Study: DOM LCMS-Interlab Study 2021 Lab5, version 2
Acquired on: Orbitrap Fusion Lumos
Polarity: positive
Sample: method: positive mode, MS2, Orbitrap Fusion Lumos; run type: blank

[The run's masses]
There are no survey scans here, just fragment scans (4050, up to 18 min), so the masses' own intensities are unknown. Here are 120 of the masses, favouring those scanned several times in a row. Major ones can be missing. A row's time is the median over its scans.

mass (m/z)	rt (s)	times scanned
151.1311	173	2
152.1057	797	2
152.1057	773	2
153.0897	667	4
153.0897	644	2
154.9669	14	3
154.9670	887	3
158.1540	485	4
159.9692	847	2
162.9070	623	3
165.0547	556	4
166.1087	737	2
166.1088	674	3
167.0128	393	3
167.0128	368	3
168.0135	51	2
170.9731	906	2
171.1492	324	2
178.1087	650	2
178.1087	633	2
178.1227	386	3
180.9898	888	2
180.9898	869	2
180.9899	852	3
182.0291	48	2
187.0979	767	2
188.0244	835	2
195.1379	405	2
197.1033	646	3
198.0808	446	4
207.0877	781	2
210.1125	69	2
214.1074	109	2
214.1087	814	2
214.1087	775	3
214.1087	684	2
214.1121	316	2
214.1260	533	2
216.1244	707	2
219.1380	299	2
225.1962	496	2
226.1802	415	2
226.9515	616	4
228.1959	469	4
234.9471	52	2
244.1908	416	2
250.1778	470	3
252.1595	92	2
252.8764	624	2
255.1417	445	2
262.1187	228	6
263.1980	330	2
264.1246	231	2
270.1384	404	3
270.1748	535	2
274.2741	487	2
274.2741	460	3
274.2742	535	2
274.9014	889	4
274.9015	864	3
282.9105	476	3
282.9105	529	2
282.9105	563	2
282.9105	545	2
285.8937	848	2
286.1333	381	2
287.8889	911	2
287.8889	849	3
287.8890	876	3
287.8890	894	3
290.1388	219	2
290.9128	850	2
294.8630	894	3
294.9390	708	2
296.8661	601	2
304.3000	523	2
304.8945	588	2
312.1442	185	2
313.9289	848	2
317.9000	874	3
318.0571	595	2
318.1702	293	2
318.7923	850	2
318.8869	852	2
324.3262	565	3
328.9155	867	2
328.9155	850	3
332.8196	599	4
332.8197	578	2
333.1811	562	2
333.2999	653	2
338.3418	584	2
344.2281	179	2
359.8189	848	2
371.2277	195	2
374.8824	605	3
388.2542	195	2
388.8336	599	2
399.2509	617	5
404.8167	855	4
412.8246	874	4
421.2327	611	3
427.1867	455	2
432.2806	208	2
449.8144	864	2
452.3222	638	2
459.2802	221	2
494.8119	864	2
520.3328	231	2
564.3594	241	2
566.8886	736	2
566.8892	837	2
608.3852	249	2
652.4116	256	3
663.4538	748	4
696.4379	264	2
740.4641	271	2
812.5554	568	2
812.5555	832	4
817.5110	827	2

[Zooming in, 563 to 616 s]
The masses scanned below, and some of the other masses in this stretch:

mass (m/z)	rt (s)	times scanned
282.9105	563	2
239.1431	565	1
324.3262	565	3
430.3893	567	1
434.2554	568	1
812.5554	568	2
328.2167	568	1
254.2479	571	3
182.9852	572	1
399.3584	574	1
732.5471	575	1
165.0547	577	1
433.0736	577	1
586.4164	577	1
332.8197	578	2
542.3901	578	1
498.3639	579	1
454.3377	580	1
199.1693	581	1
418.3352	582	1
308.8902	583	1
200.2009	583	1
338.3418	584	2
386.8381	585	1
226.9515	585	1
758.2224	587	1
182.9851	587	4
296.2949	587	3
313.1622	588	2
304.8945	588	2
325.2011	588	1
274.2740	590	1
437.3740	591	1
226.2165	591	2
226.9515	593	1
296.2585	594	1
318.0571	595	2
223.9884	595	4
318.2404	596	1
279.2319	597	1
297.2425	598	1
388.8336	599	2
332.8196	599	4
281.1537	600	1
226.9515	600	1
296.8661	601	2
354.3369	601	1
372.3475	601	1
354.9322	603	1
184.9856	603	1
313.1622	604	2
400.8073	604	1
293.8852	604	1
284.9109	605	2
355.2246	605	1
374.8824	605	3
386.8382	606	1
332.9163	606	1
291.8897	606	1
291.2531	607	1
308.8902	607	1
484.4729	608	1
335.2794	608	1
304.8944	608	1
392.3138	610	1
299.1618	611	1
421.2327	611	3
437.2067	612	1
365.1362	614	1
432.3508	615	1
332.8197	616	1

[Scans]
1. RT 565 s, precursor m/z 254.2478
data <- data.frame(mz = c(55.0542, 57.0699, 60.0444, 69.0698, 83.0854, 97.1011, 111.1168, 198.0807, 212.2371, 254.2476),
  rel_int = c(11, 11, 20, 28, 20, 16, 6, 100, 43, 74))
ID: Ion formula C16H32NO+; adduct and structure open.
Peak formulas, by exact mass:
55.0542 C4H7+
57.0699 C4H9+
60.0444 C2H6NO+
69.0698 C5H9+
83.0854 C6H11+
97.1011 C7H13+
111.1168 C8H15+
212.2371 C14H30N+
254.2476 C16H32NO+ (precursor)

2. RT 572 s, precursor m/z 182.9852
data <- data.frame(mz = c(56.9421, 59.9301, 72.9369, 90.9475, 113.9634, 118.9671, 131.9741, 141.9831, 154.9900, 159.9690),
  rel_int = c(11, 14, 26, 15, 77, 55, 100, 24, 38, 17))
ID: Reads as inorganic or metal-containing ion.

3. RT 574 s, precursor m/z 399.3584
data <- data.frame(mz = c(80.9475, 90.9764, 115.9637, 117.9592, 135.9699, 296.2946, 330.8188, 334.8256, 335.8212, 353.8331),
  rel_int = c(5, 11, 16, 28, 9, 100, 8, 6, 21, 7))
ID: Likely formula C23H46N2O3 ([M+H]+, ion C23H47N2O3+).
Structure candidates for C23H46N2O3 [M+H]+, most likely first:
pendecamaine, CCCCCCCCCCCCCCCC(=O)NCCC[N+](C)(C)CC(=O)[O-] (0.24)
something else (0.76)
Peak formulas, by exact mass:
296.2946 C19H38NO+

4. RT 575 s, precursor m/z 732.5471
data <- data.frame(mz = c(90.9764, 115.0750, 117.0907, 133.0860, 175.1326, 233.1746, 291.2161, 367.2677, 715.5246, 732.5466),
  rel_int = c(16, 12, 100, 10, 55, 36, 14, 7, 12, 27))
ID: [M+NH4]+ of C36H74O13; best candidate, uncertain: PPG (12), CC(O)COC(C)COC(C)COC(C)COC(C)COC(C)COC(C)COC(C)COC(C)COC(C)COC(C)COC(C)CO. Likely class: Organooxygen compounds.
Structure candidates for C36H74O13 [M+NH4]+, most likely first:
PPG (12), CC(O)COC(C)COC(C)COC(C)COC(C)COC(C)COC(C)COC(C)COC(C)COC(C)COC(C)COC(C)CO (0.65)
something else (0.35)
Peak formulas, by exact mass:
115.0750 C6H11O2+
117.0907 C6H13O2+
133.0860 C6H13O3+
175.1326 C9H19O3+
233.1746 C12H25O4+
291.2161 C15H31O5+
367.2677 C18H39O7+
732.5466 C36H78NO13+ (precursor)

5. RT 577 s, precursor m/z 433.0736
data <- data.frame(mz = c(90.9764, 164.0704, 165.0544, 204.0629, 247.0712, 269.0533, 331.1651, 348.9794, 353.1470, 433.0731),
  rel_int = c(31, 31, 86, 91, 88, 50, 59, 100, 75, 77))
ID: Ranked ion formulas (unconfirmed): C16H21N2O8S2+ 0.35.

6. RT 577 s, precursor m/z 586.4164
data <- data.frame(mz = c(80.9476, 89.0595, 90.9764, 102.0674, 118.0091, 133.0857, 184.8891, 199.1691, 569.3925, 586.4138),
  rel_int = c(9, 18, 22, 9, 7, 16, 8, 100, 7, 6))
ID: Tentative composition C28H60NO11+. This spectrum alone may not be enough to confirm it.
Structure candidates for C28H56O11 [M+NH4]+, most likely first:
CCCCCCCCCC(=O)OCCOCCOCCOCCOCCOCCOCCOCCOCCO (0.46)
something else (0.54)
Peak formulas, by exact mass:
89.0595 C4H9O2+
133.0857 C6H13O3+
199.1691 C12H23O2+
586.4138 C28H60NO11+ (precursor)

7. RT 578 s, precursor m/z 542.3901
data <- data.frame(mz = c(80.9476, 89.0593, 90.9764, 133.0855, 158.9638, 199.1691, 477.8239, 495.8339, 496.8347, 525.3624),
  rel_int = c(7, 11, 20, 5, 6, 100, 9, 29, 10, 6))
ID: Ranked ion formulas (unconfirmed): C26H56NO10+ 0.31. Low-mass fragments fit 133.0855 C6H13O3+, 89.0593 C4H9O2+.

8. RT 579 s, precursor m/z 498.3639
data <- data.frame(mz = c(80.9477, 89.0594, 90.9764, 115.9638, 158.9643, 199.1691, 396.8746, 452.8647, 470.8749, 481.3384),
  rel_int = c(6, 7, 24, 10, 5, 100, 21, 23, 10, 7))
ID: Ranked ion formulas (unconfirmed): C24H52NO9+ 0.10. Low-mass fragments fit 89.0594 C4H9O2+.

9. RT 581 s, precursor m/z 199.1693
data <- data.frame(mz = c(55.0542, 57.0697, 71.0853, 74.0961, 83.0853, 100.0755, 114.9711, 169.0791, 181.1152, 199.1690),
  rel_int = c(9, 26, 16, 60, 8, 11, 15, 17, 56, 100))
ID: Tentative composition C12H23O2+.

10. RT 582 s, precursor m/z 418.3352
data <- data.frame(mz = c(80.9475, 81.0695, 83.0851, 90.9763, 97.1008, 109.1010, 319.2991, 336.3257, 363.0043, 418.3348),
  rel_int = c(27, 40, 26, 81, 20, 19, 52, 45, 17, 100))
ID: Low-mass fragments fit 109.1010 C8H13+, 97.1008 C7H13+, 83.0851 C6H11+, 81.0695 C6H9+.

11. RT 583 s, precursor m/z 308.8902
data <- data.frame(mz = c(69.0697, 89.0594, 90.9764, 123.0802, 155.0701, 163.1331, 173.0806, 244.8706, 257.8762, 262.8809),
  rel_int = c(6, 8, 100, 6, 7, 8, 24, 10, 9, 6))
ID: Low-mass fragments fit 89.0594 C4H9O2+, 69.0697 C5H9+.

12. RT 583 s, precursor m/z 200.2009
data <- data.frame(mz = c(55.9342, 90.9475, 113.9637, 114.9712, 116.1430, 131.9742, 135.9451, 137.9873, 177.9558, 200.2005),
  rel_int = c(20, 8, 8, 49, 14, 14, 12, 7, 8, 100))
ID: Likely formula C12H25NO ([M+H]+, ion C12H26NO+).

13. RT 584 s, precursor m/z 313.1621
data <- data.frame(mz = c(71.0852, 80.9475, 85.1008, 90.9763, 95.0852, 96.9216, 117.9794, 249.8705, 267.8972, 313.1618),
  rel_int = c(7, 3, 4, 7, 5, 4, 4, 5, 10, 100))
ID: Low-mass fragments fit 95.0852 C7H11+, 85.1008 C6H13+, 71.0852 C5H11+.

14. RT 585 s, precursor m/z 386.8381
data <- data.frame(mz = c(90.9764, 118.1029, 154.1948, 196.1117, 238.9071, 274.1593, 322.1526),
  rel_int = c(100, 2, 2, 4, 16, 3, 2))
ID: Reads as inorganic or metal-containing ion.

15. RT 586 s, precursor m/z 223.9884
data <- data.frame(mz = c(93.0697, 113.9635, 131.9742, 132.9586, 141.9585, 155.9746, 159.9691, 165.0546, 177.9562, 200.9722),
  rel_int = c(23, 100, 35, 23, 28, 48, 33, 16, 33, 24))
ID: Reads as inorganic or metal-containing ion.

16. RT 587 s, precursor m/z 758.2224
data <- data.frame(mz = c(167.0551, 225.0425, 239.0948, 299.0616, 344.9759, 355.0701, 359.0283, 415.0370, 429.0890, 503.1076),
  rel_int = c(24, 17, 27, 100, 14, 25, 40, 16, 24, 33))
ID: Reads as siloxane background ion.

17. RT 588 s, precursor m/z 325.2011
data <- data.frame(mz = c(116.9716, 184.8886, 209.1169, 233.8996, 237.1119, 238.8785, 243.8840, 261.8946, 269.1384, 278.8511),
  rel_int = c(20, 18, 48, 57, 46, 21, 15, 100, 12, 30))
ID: Tentative composition C18H29O5+. This scan alone may not settle the call. Some main peaks are unassigned, so the spectrum may be mixed.

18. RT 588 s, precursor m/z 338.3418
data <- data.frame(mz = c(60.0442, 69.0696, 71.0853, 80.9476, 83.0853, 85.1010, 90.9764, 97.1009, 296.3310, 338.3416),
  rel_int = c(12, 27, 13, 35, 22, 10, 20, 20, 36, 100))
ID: Likely formula C22H43NO ([M+H]+, ion C22H44NO+).
Peak formulas, by exact mass:
60.0442 C2H6NO+
69.0696 C5H9+
71.0853 C5H11+
83.0853 C6H11+
85.1010 C6H13+
97.1009 C7H13+
296.3310 C20H42N+
338.3416 C22H44NO+ (precursor)

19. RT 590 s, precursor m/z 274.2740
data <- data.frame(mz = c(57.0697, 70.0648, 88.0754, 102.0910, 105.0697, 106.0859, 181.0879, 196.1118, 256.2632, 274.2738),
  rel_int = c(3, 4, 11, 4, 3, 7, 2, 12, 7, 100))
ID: Ion formula C16H36NO2+; adduct and structure open. Likely class: Fatty Acyls.
Peak formulas, by exact mass:
57.0697 C4H9+
256.2632 C16H34NO+
274.2738 C16H36NO2+ (precursor)

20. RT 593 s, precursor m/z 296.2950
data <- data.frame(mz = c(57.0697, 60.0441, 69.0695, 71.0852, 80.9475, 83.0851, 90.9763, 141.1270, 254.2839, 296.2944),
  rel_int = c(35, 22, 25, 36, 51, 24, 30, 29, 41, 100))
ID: Ion formula C19H38NO+; adduct and structure open.
Peak formulas, by exact mass:
57.0697 C4H9+
60.0441 C2H6NO+
69.0695 C5H9+
71.0852 C5H11+
83.0851 C6H11+
141.1270 C9H17O+
254.2839 C17H36N+
296.2944 C19H38NO+ (precursor)

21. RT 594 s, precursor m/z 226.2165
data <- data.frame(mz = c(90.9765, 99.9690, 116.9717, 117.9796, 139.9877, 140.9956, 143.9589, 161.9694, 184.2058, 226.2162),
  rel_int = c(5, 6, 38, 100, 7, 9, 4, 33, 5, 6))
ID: Tentative composition C14H28NO+. This spectrum alone may not be enough to confirm it. Some main peaks are unassigned, so the spectrum may be mixed.

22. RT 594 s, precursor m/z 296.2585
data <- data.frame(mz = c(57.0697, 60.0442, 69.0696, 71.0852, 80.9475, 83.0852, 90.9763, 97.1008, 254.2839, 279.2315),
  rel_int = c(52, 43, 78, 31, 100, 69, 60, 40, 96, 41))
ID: Ion formula C18H34NO2+; adduct and structure open.
Peak formulas, by exact mass:
57.0697 C4H9+
60.0442 C2H6NO+
69.0696 C5H9+
71.0852 C5H11+
83.0852 C6H11+
97.1008 C7H13+
279.2315 C18H31O2+

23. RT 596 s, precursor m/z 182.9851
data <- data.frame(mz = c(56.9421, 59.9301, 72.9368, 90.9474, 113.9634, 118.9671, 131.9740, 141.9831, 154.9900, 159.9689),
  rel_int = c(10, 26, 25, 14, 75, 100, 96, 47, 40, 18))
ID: Reads as inorganic or metal-containing ion.

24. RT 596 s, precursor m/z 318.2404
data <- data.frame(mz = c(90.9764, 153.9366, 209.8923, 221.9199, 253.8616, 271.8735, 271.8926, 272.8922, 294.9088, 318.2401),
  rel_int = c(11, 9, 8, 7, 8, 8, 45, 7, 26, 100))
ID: Ion formula C18H33NNaO2+; adduct and structure open. This ion alone may not settle the call.

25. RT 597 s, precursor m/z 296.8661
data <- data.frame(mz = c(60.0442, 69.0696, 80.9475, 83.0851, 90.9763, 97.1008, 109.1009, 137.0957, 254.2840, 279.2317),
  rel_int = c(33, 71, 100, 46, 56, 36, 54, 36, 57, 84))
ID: Low-mass fragments fit 83.0851 C6H11+, 69.0696 C5H9+, 60.0442 C2H6NO+.

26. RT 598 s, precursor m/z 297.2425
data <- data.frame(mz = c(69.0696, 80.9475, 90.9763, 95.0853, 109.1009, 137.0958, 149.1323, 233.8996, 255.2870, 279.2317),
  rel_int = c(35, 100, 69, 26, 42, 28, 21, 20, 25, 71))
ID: Ion formula C18H33O3+; adduct and structure open.
Peak formulas, by exact mass:
69.0696 C5H9+
95.0853 C7H11+
109.1009 C8H13+
137.0958 C9H13O+
149.1323 C11H17+
279.2317 C18H31O2+

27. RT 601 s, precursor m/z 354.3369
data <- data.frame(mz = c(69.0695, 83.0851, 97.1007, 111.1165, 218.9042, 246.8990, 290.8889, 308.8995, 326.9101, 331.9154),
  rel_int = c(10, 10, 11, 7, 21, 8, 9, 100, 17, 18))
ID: Tentative composition C22H44NO2+. Some main peaks are unassigned, so the spectrum may be mixed.

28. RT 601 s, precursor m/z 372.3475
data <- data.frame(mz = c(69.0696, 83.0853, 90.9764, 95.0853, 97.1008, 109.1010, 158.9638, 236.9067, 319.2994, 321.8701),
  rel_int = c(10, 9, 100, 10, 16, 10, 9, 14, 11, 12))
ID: Ion formula C22H46NO3+; adduct and structure open. Some main peaks are unassigned, so the spectrum may be mixed.

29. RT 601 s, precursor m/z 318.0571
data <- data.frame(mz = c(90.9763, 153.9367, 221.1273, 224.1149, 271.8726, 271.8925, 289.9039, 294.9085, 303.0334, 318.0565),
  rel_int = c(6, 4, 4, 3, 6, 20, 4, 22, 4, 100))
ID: Reads as inorganic or metal-containing ion.

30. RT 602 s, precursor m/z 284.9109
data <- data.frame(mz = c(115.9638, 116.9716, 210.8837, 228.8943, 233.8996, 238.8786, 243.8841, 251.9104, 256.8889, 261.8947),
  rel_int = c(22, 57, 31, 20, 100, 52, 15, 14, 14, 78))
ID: Reads as inorganic or metal-containing ion.

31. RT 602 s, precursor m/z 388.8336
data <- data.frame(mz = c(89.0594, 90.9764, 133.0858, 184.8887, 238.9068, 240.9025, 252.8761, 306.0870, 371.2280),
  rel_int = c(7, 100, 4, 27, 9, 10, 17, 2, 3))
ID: Reads as inorganic or metal-containing ion.

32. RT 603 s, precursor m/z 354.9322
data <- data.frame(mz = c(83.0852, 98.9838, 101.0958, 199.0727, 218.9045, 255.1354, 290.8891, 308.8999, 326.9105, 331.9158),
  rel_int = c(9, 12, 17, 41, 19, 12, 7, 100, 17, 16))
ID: Reads as inorganic or metal-containing ion.

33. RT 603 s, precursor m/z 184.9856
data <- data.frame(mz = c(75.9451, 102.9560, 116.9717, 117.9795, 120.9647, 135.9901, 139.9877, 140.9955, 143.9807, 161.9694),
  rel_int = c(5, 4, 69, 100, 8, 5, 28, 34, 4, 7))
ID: Reads as inorganic or metal-containing ion.

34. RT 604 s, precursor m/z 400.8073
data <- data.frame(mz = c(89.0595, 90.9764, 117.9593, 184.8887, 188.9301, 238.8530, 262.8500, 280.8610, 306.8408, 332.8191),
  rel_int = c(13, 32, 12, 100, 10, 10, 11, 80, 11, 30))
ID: Reads as inorganic or metal-containing ion.

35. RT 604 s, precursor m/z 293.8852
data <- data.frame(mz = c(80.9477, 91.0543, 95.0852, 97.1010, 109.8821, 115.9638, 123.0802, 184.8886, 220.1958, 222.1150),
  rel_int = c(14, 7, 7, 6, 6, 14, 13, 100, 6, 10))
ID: Low-mass fragments fit 91.0543 C7H7+.

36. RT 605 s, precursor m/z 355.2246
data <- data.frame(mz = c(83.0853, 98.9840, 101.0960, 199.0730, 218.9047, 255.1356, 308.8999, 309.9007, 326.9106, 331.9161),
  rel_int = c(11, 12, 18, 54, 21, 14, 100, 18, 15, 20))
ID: Ion formula C16H36O6P+; adduct and structure open. This scan alone may not settle the call. Some main peaks are unassigned, so the spectrum may be mixed.

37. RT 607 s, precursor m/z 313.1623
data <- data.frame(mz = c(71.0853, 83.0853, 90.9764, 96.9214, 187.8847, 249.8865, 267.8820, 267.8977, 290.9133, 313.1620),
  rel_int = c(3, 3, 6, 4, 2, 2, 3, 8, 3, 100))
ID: Low-mass fragments fit 83.0853 C6H11+, 71.0853 C5H11+.

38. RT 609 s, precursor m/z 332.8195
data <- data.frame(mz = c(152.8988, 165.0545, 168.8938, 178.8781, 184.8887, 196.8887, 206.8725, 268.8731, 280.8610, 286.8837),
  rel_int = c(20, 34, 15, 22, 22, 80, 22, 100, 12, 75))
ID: Reads as inorganic or metal-containing ion.

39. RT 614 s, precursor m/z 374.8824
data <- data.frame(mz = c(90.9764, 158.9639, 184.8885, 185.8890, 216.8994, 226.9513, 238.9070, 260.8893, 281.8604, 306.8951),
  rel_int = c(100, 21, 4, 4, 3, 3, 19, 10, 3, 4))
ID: Reads as inorganic or metal-containing ion.

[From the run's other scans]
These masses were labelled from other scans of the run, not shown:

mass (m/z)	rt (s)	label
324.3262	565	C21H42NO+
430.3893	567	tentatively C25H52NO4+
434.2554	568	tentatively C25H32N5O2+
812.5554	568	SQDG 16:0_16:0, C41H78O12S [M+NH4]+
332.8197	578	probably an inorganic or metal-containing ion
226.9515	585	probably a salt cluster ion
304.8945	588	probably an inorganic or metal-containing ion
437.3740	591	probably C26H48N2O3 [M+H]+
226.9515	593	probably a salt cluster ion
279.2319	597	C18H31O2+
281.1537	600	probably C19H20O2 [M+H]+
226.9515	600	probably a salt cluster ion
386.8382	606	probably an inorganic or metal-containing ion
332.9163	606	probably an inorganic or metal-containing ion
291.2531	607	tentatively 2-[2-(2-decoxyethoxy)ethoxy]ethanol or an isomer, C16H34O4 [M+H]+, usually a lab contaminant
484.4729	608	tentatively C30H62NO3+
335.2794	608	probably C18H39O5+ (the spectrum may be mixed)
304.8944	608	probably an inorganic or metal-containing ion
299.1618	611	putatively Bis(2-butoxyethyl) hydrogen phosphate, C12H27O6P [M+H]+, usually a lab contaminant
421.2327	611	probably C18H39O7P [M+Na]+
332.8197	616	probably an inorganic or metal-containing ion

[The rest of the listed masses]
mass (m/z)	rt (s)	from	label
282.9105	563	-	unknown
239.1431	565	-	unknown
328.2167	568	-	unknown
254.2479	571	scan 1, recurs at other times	C16H32NO+ (perhaps background, or a peak's tail)
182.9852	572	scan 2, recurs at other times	probably an inorganic or metal-containing ion (perhaps background, or a peak's tail)
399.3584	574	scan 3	probably C23H46N2O3 [M+H]+
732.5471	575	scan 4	tentatively PPG (12), C36H74O13 [M+NH4]+, usually a lab contaminant
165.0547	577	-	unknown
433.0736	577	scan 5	unknown
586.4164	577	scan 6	tentatively C28H60NO11+
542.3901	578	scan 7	unknown
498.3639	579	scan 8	unknown
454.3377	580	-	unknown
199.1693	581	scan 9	tentatively C12H23O2+
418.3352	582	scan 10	unknown
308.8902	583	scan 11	unknown
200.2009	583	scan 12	probably C12H25NO [M+H]+
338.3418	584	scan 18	probably C22H43NO [M+H]+
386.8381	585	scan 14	probably an inorganic or metal-containing ion
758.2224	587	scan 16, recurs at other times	probably a siloxane background ion (perhaps background, or a peak's tail)
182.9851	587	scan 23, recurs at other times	probably an inorganic or metal-containing ion (perhaps background, or a peak's tail)
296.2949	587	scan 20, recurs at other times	C19H38NO+ (perhaps background, or a peak's tail)
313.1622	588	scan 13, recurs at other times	unknown (perhaps background, or a peak's tail)
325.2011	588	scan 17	tentatively C18H29O5+ (the spectrum may be mixed)
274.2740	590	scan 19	C16H36NO2+
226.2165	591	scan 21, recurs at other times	tentatively C14H28NO+ (the spectrum may be mixed) (perhaps background, or a peak's tail)
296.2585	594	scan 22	C18H34NO2+
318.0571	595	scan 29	probably an inorganic or metal-containing ion
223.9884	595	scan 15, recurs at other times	probably an inorganic or metal-containing ion (perhaps background, or a peak's tail)
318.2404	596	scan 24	probably C18H33NNaO2+
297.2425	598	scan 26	C18H33O3+
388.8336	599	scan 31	probably an inorganic or metal-containing ion
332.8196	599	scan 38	probably an inorganic or metal-containing ion
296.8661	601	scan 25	unknown
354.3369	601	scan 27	tentatively C22H44NO2+ (the spectrum may be mixed)
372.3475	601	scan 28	probably C22H46NO3+ (the spectrum may be mixed)
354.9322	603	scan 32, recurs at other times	probably an inorganic or metal-containing ion (perhaps background, or a peak's tail)
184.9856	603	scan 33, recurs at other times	probably an inorganic or metal-containing ion (perhaps background, or a peak's tail)
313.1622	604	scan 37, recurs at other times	unknown (perhaps background, or a peak's tail)
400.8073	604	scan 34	probably an inorganic or metal-containing ion
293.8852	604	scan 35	unknown
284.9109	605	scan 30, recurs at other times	probably an inorganic or metal-containing ion (perhaps background, or a peak's tail)
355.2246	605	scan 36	probably C16H36O6P+ (the spectrum may be mixed)
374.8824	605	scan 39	probably an inorganic or metal-containing ion
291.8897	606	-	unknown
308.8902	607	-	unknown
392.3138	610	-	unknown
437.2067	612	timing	probably [M+K]+ of the molecule that gives 421.2327 (C18H39O7P)
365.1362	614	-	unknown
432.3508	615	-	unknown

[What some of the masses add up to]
- At 611 s, 2 masses probably come from one molecule, C18H39O7P: 421.2327 [M+Na]+ and 437.2067 [M+K]+.